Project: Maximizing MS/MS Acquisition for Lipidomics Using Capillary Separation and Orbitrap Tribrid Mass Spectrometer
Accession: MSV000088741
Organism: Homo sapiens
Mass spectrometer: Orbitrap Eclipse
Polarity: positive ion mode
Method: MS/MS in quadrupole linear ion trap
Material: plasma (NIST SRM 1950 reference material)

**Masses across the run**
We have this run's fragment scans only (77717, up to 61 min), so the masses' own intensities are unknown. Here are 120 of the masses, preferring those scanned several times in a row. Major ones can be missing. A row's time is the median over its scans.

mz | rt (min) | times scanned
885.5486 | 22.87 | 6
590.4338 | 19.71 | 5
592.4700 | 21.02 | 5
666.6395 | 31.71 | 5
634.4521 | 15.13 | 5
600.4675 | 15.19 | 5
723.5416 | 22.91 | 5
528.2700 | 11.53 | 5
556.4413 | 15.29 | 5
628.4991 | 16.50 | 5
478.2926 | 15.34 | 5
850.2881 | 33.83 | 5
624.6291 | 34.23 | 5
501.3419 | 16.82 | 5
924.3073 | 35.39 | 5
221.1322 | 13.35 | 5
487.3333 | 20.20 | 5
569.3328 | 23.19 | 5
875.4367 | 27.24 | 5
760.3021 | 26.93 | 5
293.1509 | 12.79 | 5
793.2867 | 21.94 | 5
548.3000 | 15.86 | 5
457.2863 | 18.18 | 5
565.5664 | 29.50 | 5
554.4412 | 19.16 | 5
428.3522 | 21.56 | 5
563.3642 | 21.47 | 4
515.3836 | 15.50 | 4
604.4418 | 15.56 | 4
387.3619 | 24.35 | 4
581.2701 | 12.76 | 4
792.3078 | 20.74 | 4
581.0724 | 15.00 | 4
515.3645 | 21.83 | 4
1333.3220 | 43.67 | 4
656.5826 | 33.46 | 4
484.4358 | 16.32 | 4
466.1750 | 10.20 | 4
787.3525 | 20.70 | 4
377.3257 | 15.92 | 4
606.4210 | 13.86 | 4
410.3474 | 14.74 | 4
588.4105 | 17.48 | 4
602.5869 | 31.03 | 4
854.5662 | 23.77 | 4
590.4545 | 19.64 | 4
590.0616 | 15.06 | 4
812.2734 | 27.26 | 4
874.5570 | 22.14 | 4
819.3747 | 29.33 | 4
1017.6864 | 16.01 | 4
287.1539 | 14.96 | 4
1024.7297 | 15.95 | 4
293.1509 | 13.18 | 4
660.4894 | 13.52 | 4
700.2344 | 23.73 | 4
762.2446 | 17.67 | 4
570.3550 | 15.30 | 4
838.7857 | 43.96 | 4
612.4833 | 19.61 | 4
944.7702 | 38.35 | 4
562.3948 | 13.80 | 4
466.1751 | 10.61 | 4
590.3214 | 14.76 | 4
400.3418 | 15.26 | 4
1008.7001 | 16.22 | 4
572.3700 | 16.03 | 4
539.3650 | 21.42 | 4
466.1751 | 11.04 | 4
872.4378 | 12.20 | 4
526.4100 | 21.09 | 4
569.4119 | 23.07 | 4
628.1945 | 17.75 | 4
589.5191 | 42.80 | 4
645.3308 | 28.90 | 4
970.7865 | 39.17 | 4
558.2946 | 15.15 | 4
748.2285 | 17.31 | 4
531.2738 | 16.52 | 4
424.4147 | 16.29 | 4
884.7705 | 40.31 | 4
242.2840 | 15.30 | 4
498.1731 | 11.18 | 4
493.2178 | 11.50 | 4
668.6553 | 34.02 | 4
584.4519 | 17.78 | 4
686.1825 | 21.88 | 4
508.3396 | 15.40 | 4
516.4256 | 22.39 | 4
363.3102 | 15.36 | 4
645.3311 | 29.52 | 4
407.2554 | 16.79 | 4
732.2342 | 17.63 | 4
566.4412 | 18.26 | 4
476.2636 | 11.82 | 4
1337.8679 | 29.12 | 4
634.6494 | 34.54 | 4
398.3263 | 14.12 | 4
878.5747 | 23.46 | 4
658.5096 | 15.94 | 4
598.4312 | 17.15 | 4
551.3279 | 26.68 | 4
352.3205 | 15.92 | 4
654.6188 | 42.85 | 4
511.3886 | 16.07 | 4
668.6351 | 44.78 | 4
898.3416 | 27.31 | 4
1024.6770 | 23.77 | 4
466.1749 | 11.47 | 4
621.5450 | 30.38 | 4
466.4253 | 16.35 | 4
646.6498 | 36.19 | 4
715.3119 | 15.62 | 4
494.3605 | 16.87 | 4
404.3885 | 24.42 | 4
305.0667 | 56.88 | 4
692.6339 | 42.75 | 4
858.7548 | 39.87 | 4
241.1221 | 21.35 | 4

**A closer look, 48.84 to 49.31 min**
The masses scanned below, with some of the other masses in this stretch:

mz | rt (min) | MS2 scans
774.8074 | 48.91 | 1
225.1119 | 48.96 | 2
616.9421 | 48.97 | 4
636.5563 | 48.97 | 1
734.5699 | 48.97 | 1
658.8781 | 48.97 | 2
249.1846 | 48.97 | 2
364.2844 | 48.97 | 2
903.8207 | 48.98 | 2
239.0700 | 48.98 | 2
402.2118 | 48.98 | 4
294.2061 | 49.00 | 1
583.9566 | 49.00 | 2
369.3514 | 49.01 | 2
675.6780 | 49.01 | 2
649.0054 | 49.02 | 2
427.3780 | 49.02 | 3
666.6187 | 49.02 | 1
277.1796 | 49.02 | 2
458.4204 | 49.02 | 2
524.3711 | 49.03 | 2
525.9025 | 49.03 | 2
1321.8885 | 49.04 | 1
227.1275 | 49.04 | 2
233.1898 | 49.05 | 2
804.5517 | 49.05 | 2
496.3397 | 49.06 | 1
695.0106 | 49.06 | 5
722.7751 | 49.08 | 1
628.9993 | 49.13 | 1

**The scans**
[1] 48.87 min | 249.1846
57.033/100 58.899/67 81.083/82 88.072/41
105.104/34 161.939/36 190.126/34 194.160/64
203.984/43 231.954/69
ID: Ion formula probably C16H25O2+. Some main peaks are unassigned, so the spectrum may be mixed.

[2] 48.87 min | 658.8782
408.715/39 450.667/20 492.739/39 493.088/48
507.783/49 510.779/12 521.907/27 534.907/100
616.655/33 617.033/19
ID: Reads as inorganic or metal-containing ion. (p = 0.65)

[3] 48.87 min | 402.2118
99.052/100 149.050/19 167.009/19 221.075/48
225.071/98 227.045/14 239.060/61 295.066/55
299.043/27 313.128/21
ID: Reads as siloxane background ion. A better scan would help confirm this. (p = 0.93)

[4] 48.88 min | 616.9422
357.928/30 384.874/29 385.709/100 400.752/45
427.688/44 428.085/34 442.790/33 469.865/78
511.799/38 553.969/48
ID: Reads as inorganic or metal-containing ion. (p = 0.65)

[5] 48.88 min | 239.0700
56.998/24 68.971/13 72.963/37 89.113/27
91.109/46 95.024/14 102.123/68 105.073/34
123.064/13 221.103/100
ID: No annotation.

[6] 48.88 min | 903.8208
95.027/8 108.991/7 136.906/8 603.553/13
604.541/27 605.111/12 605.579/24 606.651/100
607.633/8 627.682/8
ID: Ion formula probably C57H108NO6+. The selected precursor is its M+1 isotope peak. (p = 0.88)

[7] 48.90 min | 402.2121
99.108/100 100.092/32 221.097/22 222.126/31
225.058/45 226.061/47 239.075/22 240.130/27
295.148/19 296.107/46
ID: Reads as siloxane background ion. A better scan would help confirm this. (p = 0.93)

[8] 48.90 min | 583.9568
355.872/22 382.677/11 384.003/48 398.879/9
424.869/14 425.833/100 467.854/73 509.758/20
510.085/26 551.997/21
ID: Reads as inorganic or metal-containing ion. (p = 0.65)

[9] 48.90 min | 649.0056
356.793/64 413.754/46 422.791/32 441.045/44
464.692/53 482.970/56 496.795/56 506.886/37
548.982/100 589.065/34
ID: Reads as inorganic or metal-containing ion. (p = 0.65)

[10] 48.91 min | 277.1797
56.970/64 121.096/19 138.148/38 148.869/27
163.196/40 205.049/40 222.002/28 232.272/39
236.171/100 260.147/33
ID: Unknown.

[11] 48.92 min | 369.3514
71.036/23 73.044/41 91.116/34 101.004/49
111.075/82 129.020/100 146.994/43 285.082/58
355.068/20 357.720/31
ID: Ion formula probably C27H45+. Possibly formed in the source. Some main peaks are unassigned, so the spectrum may be mixed.

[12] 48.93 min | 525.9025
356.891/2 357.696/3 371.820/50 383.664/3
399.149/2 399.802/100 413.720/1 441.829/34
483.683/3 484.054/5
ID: Reads as inorganic or metal-containing ion. (p = 0.65)

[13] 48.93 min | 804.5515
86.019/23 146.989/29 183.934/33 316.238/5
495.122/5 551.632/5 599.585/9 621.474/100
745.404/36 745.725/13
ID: Likely formula C44H80NO8P ([M+Na]+, ion C44H80NNaO8P+).

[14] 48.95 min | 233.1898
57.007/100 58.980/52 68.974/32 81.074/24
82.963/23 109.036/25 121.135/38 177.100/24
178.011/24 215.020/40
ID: Not annotated.

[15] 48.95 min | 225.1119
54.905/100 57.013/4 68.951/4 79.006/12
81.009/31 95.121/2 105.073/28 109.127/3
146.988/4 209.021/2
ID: The ion is C12H17O4+. A better scan would help confirm this. Some main peaks are unassigned, so the spectrum may be mixed.

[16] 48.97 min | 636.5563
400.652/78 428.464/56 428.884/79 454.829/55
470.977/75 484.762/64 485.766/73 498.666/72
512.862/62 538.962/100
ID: Reads as inorganic or metal-containing ion. (p = 0.65)

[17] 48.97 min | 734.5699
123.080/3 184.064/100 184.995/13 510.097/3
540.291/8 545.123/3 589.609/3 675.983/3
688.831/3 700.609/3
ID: The ion is C40H81NO8P+. (p = 0.94) Class: Glycerophospholipids.

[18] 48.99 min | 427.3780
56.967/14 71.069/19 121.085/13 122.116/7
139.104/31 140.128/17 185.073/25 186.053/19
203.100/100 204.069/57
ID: The ion is C26H51O4+. A better scan would help confirm this. Some main peaks are unassigned, so the spectrum may be mixed.

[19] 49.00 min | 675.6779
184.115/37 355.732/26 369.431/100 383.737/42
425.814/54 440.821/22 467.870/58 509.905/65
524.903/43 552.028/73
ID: Reads as inorganic or metal-containing ion. (p = 0.65)

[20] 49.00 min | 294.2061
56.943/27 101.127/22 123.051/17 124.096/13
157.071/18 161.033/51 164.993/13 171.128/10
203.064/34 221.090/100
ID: Ion formula probably C17H28NO3+. Some main peaks are unassigned, so the spectrum may be mixed.

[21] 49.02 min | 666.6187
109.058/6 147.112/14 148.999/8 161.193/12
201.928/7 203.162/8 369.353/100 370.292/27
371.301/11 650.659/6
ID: Fragments are those of a cholesteryl ester. Mass fits CE 18:2, C45H76O2, as [M+NH4]+.

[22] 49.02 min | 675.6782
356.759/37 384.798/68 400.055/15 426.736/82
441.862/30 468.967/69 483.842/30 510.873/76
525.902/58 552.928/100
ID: Reads as inorganic or metal-containing ion. (p = 0.65)

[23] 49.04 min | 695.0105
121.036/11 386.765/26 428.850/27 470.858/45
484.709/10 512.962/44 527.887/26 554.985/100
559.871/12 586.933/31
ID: Reads as inorganic or metal-containing ion. (p = 0.65)

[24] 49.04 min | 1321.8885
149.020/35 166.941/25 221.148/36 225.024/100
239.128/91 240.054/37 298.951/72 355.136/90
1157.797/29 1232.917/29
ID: Ion formula probably C66H121N12O13S+. (p = 0.54). Class: Peptidomimetics.
Structure candidates for C66H120N12O13S [M+H]+, most likely first: CC=CCC(C)C(O)C1C(=O)NC(CC)C(=O)N(C)C(SCCN(C)C)C(=O)N(C)C(CC(C)(C)O)C(=O)NC(C(C)C)C(=O)N(C)C(CC(C)C)C(=O)NC(C)C(=O)NC(C)C(=O)N(C)C(CC(C)C)C(=O)N(C)C(CC(C)C)C(=O)N(C)C(C(C)C)C(=O)N1C 0.34; not listed 0.66
Peak assignments: 1232.917 C64H120N12O11+•

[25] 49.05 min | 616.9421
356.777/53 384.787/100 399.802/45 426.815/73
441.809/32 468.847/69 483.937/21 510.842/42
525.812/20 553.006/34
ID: Reads as inorganic or metal-containing ion. (p = 0.65)

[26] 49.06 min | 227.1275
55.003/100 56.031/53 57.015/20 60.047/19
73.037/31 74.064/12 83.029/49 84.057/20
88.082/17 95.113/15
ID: The ion is C12H19O4+. A better scan would help confirm this. Some main peaks are unassigned, so the spectrum may be mixed.

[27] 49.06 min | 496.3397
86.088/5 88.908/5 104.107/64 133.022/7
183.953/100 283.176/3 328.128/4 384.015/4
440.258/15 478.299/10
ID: Ion formula probably C24H51NO7P+. Some main peaks are unassigned, so the spectrum may be mixed.

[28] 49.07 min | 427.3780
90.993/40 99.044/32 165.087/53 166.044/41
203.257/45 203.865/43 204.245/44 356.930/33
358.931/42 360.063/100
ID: Ion formula probably C26H51O4+. Some main peaks are unassigned, so the spectrum may be mixed.

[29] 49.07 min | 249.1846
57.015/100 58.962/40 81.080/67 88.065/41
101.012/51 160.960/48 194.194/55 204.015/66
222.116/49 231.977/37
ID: Unknown.

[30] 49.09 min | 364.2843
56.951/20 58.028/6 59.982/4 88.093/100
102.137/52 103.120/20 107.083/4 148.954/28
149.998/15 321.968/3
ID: Ion formula probably C22H38NO3+. Some main peaks are unassigned, so the spectrum may be mixed.

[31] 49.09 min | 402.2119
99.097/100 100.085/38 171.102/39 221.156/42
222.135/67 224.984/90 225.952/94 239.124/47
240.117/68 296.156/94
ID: Reads as siloxane background ion. A better scan would help confirm this. (p = 0.93)

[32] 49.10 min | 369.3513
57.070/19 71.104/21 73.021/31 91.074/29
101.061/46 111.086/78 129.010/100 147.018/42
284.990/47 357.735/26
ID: Ion formula probably C27H45+. Possibly formed in the source. Some main peaks are unassigned, so the spectrum may be mixed.

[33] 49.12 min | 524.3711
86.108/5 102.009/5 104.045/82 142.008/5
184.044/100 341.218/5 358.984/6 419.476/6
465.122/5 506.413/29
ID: Ion formula probably C26H55NO7P+.

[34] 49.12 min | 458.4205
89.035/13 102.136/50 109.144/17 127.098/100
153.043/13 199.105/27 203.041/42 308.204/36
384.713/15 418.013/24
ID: Ion formula probably C27H56NO4+. Some main peaks are unassigned, so the spectrum may be mixed.

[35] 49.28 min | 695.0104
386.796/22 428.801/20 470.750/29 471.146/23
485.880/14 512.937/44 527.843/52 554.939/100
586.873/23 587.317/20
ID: Reads as inorganic or metal-containing ion. (p = 0.65)

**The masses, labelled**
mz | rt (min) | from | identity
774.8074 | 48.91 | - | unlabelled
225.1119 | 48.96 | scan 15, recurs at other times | probably C12H17O4+ (the spectrum may be mixed) (perhaps background, or a peak's tail)
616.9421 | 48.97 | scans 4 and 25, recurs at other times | probably an inorganic or metal-containing ion (perhaps background, or a peak's tail)
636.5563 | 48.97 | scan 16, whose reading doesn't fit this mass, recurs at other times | unlabelled (perhaps background, or a peak's tail)
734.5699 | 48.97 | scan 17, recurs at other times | C40H81NO8P+ (perhaps background, or a peak's tail)
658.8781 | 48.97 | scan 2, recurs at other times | probably an inorganic or metal-containing ion (perhaps background, or a peak's tail)
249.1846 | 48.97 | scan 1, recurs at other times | tentatively C16H25O2+ (the spectrum may be mixed) (perhaps background, or a peak's tail)
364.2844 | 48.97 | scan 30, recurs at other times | tentatively C22H38NO3+ (the spectrum may be mixed) (perhaps background, or a peak's tail)
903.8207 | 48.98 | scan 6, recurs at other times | perhaps an isotope peak of C57H108NO6+ (perhaps background, or a peak's tail)
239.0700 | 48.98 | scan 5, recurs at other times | unlabelled (perhaps background, or a peak's tail)
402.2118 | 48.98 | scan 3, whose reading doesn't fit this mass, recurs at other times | unlabelled (perhaps background, or a peak's tail)
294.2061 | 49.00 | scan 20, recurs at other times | tentatively C17H28NO3+ (the spectrum may be mixed) (perhaps background, or a peak's tail)
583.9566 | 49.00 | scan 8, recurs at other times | probably an inorganic or metal-containing ion (perhaps background, or a peak's tail)
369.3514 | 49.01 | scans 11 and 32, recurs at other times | tentatively C27H45+ (the spectrum may be mixed) (perhaps background, or a peak's tail)
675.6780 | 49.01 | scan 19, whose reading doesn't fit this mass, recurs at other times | unlabelled (perhaps background, or a peak's tail)
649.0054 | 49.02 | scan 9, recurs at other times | probably an inorganic or metal-containing ion (perhaps background, or a peak's tail)
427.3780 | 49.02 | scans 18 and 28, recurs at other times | probably C26H51O4+ (the spectrum may be mixed) (perhaps background, or a peak's tail)
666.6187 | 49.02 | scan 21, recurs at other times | CE 18:2, C45H76O2 [M+NH4]+ (perhaps background, or a peak's tail)
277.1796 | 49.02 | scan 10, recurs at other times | unlabelled (perhaps background, or a peak's tail)
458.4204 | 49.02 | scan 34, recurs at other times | tentatively C27H56NO4+ (the spectrum may be mixed) (perhaps background, or a peak's tail)
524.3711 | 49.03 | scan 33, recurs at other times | tentatively C26H55NO7P+ (perhaps background, or a peak's tail)
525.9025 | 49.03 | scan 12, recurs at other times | probably an inorganic or metal-containing ion (perhaps background, or a peak's tail)
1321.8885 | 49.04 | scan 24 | tentatively C66H121N12O13S+
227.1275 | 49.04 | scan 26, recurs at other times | probably C12H19O4+ (the spectrum may be mixed) (perhaps background, or a peak's tail)
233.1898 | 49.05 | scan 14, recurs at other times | unlabelled (perhaps background, or a peak's tail)
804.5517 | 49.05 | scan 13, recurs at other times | probably C44H80NO8P [M+Na]+ (perhaps background, or a peak's tail)
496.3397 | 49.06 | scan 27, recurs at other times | tentatively C24H51NO7P+ (the spectrum may be mixed) (perhaps background, or a peak's tail)
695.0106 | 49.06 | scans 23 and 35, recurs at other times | probably an inorganic or metal-containing ion (perhaps background, or a peak's tail)
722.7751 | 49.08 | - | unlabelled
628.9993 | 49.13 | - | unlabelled